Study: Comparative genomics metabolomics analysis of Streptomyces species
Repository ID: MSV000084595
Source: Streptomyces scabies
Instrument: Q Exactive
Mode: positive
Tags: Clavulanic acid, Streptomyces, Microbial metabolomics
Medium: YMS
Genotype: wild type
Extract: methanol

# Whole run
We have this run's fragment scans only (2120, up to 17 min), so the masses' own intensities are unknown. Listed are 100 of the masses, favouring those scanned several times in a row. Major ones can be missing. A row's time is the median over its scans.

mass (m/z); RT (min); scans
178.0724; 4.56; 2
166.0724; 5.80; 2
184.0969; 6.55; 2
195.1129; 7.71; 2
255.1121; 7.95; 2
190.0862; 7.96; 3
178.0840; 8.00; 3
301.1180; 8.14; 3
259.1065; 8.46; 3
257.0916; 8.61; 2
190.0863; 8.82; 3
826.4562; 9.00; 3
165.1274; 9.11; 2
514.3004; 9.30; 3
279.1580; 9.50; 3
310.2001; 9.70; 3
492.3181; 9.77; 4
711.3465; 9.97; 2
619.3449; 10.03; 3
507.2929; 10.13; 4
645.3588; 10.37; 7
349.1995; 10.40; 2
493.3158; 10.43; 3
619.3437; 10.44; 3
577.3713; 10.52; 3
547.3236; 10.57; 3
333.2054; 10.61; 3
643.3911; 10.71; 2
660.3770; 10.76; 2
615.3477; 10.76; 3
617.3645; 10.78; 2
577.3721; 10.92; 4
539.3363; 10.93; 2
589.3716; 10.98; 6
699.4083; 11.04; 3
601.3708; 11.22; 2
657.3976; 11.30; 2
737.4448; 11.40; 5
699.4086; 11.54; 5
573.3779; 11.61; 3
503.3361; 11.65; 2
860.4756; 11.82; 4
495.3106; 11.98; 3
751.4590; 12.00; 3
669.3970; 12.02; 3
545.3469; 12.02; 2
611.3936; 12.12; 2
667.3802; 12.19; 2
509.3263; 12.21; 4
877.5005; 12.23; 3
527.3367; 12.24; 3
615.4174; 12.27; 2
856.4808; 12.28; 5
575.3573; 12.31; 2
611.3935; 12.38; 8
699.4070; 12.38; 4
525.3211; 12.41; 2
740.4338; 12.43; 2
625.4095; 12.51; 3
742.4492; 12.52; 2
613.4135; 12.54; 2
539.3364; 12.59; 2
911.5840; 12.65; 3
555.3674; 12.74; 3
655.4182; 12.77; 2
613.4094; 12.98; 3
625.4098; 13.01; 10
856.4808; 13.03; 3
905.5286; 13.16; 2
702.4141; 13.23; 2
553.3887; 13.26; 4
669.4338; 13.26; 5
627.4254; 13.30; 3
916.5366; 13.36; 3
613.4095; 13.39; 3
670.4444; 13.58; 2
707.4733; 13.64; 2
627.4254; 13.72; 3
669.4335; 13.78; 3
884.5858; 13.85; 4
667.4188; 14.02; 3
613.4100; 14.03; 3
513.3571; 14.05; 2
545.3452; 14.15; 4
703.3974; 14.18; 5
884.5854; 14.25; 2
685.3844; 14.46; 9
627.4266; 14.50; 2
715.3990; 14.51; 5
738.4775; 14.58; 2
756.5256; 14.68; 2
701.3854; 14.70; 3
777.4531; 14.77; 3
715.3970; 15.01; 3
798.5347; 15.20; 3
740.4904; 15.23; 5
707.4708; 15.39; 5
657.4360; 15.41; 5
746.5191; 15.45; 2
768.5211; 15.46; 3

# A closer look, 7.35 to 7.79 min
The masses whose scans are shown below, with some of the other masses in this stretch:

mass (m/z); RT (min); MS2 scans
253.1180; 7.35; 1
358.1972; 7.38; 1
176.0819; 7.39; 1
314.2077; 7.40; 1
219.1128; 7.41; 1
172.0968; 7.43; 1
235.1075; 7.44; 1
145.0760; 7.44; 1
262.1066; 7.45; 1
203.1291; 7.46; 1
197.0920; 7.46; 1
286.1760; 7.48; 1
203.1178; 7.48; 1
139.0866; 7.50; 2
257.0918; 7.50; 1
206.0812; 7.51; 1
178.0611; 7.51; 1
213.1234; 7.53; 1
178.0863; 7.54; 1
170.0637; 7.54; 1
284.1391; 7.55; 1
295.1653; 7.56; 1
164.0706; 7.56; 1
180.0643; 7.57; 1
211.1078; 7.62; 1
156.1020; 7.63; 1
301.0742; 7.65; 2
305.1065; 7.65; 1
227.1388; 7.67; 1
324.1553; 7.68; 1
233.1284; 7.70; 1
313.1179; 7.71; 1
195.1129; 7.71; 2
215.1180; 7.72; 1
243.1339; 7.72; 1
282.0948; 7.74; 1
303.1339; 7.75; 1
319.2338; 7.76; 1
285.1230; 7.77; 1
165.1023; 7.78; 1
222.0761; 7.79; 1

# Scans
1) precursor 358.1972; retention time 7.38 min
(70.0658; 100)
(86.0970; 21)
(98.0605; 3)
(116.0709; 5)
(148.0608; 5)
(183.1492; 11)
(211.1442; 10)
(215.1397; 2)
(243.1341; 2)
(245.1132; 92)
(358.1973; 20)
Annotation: [M+H]+ of C16H27N3O6; a weak lead is Ile-Pro-Glu, CCC(C)C(N)C(=O)N1CCCC1C(=O)NC(CCC(=O)O)C(=O)O or something close to it.
Fragment ions: m/z 70.0658 C4H8N+; m/z 86.0970 C5H12N+; m/z 116.0709 C5H10NO2+; m/z 148.0608 C5H10NO4+; m/z 183.1492 C10H19N2O+; m/z 211.1442 C11H19N2O2+; m/z 245.1132 C10H17N2O5+; m/z 358.1973 precursor
Structure candidates for C16H27N3O6 [M+H]+, most likely first: Ile-Pro-Glu, CCC(C)C(N)C(=O)N1CCCC1C(=O)NC(CCC(=O)O)C(=O)O, p=13%; Leu-Pro-Glu, CC(C)CC(N)C(=O)N1CCCC1C(=O)NC(CCC(=O)O)C(=O)O, p=10%; none of these, p=77%

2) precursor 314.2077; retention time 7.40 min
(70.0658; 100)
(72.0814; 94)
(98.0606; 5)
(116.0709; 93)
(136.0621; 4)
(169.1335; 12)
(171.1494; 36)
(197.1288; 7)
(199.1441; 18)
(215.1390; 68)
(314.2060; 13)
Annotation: [M+H]+ of C15H27N3O4; a weak lead is Val-Val-Pro, CC(C)C(N)C(=O)NC(C(=O)N1CCCC1C(=O)O)C(C)C or something close to it. Likely class: Carboxylic acids and derivatives.
Fragment ions: m/z 70.0658 C4H8N+; m/z 72.0814 C4H10N+; m/z 98.0606 C5H8NO+; m/z 116.0709 C5H10NO2+; m/z 169.1335 C9H17N2O+; m/z 171.1494 C9H19N2O+; m/z 197.1288 C10H17N2O2+; m/z 199.1441 C10H19N2O2+; m/z 215.1390 C10H19N2O3+; m/z 314.2060 precursor

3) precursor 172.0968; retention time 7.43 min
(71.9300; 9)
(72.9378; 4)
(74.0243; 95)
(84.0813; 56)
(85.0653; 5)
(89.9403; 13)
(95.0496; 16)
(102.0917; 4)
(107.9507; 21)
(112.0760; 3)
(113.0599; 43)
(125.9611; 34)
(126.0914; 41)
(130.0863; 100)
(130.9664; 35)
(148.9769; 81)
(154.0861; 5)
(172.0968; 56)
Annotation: Ion C8H14NO3+, likely [M+H]+ of C8H13NO3; structure open.
Fragment ions: m/z 74.0243 C2H4NO2+; m/z 84.0813 C5H10N+; m/z 85.0653 C5H9O+; m/z 95.0496 C6H7O+; m/z 113.0599 C6H9O2+; m/z 126.0914 C7H12NO+; m/z 130.0863 C6H12NO2+; m/z 154.0861 C8H12NO2+; m/z 172.0968 precursor

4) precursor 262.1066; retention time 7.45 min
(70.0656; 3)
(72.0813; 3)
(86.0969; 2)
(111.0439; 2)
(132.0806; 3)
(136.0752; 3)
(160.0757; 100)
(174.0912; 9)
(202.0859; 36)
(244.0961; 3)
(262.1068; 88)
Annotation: Ion formula probably C14H16NO4+.
Fragment ions: m/z 160.0757 C10H10NO+; m/z 174.0912 C11H12NO+; m/z 202.0859 C12H12NO2+; m/z 262.1068 precursor

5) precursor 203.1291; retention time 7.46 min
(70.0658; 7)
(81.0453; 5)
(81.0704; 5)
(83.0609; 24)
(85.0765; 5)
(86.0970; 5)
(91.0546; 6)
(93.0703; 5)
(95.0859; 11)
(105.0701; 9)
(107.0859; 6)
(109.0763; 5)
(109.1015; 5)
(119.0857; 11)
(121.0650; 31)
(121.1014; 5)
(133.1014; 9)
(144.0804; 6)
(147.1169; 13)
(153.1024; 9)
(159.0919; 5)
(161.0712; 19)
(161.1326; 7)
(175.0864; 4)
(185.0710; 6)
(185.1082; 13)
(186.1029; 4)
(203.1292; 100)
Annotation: Ion formula probably C11H15N4+. A better scan would help confirm this.
Fragment ions: m/z 70.0658 C4H8N+; m/z 81.0453 C4H5N2+; m/z 81.0704 C6H9+; m/z 83.0609 C4H7N2+; m/z 85.0765 C4H9N2+; m/z 86.0970 C5H12N+; m/z 91.0546 C7H7+; m/z 93.0703 C7H9+; m/z 95.0859 C7H11+; m/z 105.0701 C8H9+; m/z 107.0859 C8H11+; m/z 109.0763 C6H9N2+; m/z 109.1015 C8H13+; m/z 119.0857 C9H11+; m/z 121.1014 C9H13+; m/z 144.0804 C10H10N+; m/z 159.0919 C10H11N2+; m/z 186.1029 C11H12N3+; m/z 203.1292 precursor

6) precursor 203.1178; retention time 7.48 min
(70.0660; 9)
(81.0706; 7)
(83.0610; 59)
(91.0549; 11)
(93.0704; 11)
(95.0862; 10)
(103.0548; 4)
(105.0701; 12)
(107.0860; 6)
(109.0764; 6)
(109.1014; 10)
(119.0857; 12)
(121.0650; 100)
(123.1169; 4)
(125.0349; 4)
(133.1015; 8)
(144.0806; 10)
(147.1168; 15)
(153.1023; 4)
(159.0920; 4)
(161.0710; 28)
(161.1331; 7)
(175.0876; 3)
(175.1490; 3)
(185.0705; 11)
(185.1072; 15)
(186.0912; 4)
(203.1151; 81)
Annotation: Mass differences fit H2O to 185.1072, C3H6 to 161.0710. Small ions: 161.0710 C9H9N2O+, 147.1168 C11H15+, 144.0806 C10H10N+, 133.1015 C10H13+, 121.0650 C8H9O+, 119.0857 C9H11+, 109.1014 C8H13+, 109.0764 C6H9N2+, 107.0860 C8H11+, 105.0701 C8H9+, 93.0704 C7H9+.

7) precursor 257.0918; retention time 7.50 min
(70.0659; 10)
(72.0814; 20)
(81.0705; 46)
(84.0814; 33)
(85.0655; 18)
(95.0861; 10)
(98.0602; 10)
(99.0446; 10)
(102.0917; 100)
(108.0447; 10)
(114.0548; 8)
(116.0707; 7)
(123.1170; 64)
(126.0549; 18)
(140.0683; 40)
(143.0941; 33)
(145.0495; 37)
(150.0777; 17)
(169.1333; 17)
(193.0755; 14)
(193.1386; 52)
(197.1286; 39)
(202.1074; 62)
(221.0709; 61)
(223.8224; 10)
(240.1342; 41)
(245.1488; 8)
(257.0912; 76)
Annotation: The ion is C14H13N2O3+. A better scan would help confirm this.

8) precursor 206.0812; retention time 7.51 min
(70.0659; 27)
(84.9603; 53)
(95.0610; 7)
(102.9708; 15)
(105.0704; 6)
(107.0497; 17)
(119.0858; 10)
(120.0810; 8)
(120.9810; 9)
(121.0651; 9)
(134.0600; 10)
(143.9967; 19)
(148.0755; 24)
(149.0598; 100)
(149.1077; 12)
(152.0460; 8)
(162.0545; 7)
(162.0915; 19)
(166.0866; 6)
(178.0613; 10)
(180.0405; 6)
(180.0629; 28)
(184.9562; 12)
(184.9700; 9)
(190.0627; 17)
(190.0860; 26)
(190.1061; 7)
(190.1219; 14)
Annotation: Ion formula probably C11H12NO3+.
Fragment ions: m/z 70.0659 C4H8N+; m/z 105.0704 C8H9+; m/z 107.0497 C7H7O+; m/z 119.0858 C9H11+; m/z 120.0810 C8H10N+; m/z 121.0651 C8H9O+; m/z 134.0600 C8H8NO+; m/z 148.0755 C9H10NO+; m/z 149.0598 C9H9O2+; m/z 162.0545 C9H8NO2+; m/z 162.0915 C10H12NO+; m/z 190.0627 C11H10O3+•

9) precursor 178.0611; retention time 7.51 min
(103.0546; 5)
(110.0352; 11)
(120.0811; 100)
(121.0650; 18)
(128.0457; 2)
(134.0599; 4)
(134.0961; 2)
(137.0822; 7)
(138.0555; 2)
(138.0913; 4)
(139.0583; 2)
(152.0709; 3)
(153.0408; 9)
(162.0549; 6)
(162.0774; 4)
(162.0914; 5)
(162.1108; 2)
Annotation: Small ions: 121.0650 C8H9O+, 110.0352 C4H4N3O+.

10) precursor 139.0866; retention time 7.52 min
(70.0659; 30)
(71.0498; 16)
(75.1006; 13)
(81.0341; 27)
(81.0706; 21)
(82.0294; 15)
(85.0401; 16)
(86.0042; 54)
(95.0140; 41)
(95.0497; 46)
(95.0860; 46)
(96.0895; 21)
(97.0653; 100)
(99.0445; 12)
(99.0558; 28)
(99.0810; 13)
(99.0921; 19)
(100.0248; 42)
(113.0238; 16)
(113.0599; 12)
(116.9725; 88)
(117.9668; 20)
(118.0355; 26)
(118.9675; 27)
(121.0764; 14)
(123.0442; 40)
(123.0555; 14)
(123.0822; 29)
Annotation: Ion formula probably C7H11N2O+. Some main peaks are unassigned, so the spectrum may be mixed.

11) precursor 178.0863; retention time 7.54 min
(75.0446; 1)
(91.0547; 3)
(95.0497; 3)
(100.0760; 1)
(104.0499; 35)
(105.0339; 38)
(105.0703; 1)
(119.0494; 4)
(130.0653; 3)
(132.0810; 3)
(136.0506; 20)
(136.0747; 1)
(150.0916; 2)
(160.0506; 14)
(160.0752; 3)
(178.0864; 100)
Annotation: Ion C10H12NO2+, likely [M+H]+ of C10H11NO2; structure open. Likely class: Benzene and substituted derivatives.
Fragment ions: m/z 91.0547 C7H7+; m/z 95.0497 C6H7O+; m/z 104.0499 C7H6N+; m/z 105.0339 C7H5O+; m/z 119.0494 C8H7O+; m/z 130.0653 C9H8N+; m/z 132.0810 C9H10N+; m/z 150.0916 C9H12NO+; m/z 160.0752 C10H10NO+; m/z 178.0864 precursor
Structure candidates for C10H11NO2 [M+H]+, most likely first: N-(oxetan-3-yl)benzamide, O=C(NC1COC1)c1ccccc1, p=35%; none of these, p=65%

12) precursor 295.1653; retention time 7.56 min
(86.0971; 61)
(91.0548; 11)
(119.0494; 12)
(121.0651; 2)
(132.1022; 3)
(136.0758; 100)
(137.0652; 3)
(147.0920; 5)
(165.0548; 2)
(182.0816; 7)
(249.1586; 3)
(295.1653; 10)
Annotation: [M+H]+ of C15H22N2O4; probably Ile-Tyr, CCC(C)C(N)C(=O)NC(Cc1ccc(O)cc1)C(=O)O or a near isomer. Likely class: Carboxylic acids and derivatives.
Fragment ions: m/z 86.0971 C5H12N+; m/z 91.0548 C7H7+; m/z 119.0494 C8H7O+; m/z 136.0758 C8H10NO+; m/z 147.0920 C9H11N2+; m/z 182.0816 C9H12NO3+; m/z 295.1653 precursor

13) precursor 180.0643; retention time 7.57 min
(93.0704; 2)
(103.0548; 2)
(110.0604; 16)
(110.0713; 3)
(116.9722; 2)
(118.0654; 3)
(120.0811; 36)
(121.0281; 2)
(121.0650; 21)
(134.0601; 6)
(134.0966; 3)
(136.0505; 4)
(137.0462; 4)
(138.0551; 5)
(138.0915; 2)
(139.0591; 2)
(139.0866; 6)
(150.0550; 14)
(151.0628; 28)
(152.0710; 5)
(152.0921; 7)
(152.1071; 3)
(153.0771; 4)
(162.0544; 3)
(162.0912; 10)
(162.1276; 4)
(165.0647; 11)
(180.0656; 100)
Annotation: Ion formula probably C9H10NO3+.
Fragment ions: m/z 93.0704 C7H9+; m/z 103.0548 C8H7+; m/z 110.0604 C6H8NO+; m/z 118.0654 C8H8N+; m/z 121.0281 C7H5O2+; m/z 121.0650 C8H9O+; m/z 134.0601 C8H8NO+; m/z 138.0551 C7H8NO2+; m/z 150.0550 C8H8NO2+; m/z 151.0628 C8H9NO2+•; m/z 152.0710 C8H10NO2+; m/z 162.0544 C9H8NO2+; m/z 180.0656 precursor

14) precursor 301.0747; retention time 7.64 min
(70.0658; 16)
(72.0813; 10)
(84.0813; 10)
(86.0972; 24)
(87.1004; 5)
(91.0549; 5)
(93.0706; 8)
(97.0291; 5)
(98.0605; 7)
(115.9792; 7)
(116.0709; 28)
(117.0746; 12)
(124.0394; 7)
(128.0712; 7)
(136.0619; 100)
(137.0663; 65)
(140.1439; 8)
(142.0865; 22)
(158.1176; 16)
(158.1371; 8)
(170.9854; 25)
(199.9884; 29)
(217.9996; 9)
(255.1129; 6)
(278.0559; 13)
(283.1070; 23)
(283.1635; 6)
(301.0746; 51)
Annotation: Small ions: 98.0605 C5H8NO+, 84.0813 C5H10N+, 72.0813 C4H10N+.

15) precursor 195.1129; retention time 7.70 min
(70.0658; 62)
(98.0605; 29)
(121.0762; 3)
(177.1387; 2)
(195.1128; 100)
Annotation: [M+H]+ of C10H14N2O2; a weak lead is O=C1C2CCCN2C(=O)C2CCCN12 or something close to it.
Fragment ions: m/z 70.0658 C4H8N+; m/z 98.0605 C5H8NO+; m/z 121.0762 C7H9N2+; m/z 195.1128 precursor

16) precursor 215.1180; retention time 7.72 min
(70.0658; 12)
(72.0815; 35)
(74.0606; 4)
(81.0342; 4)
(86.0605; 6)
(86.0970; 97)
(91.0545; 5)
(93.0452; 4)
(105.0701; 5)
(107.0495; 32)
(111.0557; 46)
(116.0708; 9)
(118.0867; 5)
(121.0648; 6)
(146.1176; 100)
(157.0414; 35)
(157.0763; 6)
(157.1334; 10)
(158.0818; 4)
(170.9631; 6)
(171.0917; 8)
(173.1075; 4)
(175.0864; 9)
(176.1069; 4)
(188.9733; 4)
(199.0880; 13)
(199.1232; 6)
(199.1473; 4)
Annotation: The ion is C13H15N2O+. A better scan would help confirm this.

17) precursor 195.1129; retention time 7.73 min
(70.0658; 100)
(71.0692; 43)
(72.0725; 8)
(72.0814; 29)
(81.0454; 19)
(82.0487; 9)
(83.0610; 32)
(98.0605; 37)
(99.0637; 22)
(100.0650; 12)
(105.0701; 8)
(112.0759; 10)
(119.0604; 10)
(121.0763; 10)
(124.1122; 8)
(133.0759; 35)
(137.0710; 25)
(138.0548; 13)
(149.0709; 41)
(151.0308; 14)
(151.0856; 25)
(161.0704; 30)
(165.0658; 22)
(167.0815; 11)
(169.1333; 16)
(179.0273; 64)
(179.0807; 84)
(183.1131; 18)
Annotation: Ion C10H15N2O2+, likely [M+H]+ of C10H14N2O2; structure open.
Fragment ions: m/z 70.0658 C4H8N+; m/z 72.0814 C4H10N+; m/z 81.0454 C4H5N2+; m/z 83.0610 C4H7N2+; m/z 98.0605 C5H8NO+; m/z 105.0701 C8H9+; m/z 112.0759 C6H10NO+; m/z 119.0604 C7H7N2+; m/z 121.0763 C7H9N2+; m/z 124.1122 C8H14N+; m/z 133.0759 C8H9N2+; m/z 137.0710 C7H9N2O+; m/z 138.0548 C7H8NO2+; m/z 149.0709 C8H9N2O+; m/z 161.0704 C9H9N2O+; m/z 165.0658 C8H9N2O2+; m/z 167.0815 C8H11N2O2+

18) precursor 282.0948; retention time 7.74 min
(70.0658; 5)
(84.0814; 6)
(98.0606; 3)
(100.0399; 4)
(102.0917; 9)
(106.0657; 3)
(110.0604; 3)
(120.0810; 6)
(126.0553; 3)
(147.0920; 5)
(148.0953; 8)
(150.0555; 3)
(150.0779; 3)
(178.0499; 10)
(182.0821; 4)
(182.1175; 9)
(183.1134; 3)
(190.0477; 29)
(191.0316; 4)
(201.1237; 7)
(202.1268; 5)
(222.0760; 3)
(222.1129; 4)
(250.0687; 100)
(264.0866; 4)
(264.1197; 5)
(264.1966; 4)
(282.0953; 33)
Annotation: Ion formula probably C11H17NNaO6+. This ion alone may not settle the call.
Fragment ions: m/z 70.0658 C4H8N+; m/z 84.0814 C5H10N+; m/z 102.0917 C5H12NO+; m/z 120.0810 C8H10N+; m/z 178.0499 C9H8NO3+; m/z 182.0821 C9H12NO3+; m/z 190.0477 C8H9NNaO3+; m/z 250.0687 C10H13NNaO5+; m/z 282.0953 precursor

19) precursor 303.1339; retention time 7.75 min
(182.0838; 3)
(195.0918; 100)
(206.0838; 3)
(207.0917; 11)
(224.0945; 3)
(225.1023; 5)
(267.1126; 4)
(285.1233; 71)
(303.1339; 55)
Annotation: [M+H]+ of C16H18N2O4; best candidate, uncertain: Aspergillspin B, OCC(O)C(O)CC(O)c1nccc2c1[nH]c1ccccc12. Likely class: Harmala alkaloids.
Fragment ions: m/z 195.0918 C13H11N2+; m/z 207.0917 C14H11N2+; m/z 225.1023 C14H13N2O+; m/z 285.1233 C16H17N2O3+; m/z 303.1339 precursor
Structure candidates for C16H18N2O4 [M+H]+, most likely first: Aspergillspin B, OCC(O)C(O)CC(O)c1nccc2c1[nH]c1ccccc12, p=62%; none of these, p=38%

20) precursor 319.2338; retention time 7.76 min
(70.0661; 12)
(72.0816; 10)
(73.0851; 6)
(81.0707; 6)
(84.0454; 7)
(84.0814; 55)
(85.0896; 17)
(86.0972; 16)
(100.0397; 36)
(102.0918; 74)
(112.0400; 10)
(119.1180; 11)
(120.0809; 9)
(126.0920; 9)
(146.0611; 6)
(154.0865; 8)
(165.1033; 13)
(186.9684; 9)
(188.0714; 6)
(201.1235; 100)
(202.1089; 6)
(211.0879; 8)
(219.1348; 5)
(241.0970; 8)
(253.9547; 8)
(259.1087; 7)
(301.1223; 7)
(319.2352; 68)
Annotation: Ion C14H31N4O4+, likely [M+H]+ of C14H30N4O4; structure open.
Fragment ions: m/z 70.0661 C4H8N+; m/z 72.0816 C4H10N+; m/z 81.0707 C6H9+; m/z 84.0454 C4H6NO+; m/z 84.0814 C5H10N+; m/z 86.0972 C5H12N+; m/z 100.0397 C4H6NO2+; m/z 102.0918 C5H12NO+; m/z 112.0400 C5H6NO2+; m/z 119.1180 C5H15N2O+; m/z 120.0809 C8H10N+; m/z 126.0920 C7H12NO+; m/z 146.0611 C9H8NO+; m/z 154.0865 C8H12NO2+; m/z 165.1033 C9H13N2O+; m/z 201.1235 C9H17N2O3+; m/z 219.1348 C9H19N2O4+; m/z 319.2352 precursor
Structure candidates for C14H30N4O4 [M+H]+, most likely first: NCCCCCN(O)C(=O)CCC(=O)NCCCCCNO (in silico), p=17%; NCCCCCN(O)C(=O)CCC(=O)N(O)CCCCCN (in silico), p=4%; none of these, p=79%

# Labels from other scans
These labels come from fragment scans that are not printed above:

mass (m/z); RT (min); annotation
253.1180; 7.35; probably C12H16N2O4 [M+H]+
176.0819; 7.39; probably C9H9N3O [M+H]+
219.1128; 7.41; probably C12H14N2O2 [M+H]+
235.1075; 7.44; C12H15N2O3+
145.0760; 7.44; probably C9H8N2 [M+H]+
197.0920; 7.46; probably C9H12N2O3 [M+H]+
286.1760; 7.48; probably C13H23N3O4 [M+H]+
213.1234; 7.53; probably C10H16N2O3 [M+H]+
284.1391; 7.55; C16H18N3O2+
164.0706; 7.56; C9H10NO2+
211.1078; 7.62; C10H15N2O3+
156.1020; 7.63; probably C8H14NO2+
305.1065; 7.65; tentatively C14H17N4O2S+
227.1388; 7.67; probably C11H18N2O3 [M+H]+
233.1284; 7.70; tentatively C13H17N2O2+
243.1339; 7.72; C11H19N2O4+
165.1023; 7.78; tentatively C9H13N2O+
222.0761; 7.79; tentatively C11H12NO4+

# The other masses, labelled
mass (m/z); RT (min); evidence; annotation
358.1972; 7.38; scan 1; tentatively Ile-Pro-Glu or an isomer, C16H27N3O6 [M+H]+
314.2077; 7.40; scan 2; tentatively Val-Val-Pro or an isomer, C15H27N3O4 [M+H]+
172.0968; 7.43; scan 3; probably C8H13NO3 [M+H]+
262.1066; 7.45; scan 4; tentatively C14H16NO4+
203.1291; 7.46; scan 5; tentatively C11H15N4+
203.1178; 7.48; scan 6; unknown
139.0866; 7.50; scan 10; tentatively C7H11N2O+ (the spectrum may be mixed)
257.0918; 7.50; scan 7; probably C14H13N2O3+
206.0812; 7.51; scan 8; tentatively C11H12NO3+
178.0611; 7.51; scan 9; unknown
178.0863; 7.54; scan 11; probably C10H11NO2 [M+H]+
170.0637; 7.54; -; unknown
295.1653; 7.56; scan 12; likely Ile-Tyr or an isomer, C15H22N2O4 [M+H]+
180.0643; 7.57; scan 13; tentatively C9H10NO3+
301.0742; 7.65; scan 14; unknown
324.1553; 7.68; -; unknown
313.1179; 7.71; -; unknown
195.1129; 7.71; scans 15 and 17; tentatively O=C1C2CCCN2C(=O)C2CCCN12 or an isomer, C10H14N2O2 [M+H]+
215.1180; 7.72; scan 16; probably C13H15N2O+
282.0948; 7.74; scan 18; tentatively C11H17NNaO6+
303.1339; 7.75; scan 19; tentatively Aspergillspin B, C16H18N2O4 [M+H]+
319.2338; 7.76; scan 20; probably C14H30N4O4 [M+H]+
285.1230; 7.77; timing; probably [M+H-H2O]+ of the molecule that gives 303.1339 (tentatively Aspergillspin B)

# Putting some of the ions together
- At 7.75 min, 2 masses probably come from one molecule, tentatively Aspergillspin B (C16H18N2O4): 303.1339 [M+H]+ and 285.1230 [M+H-H2O]+.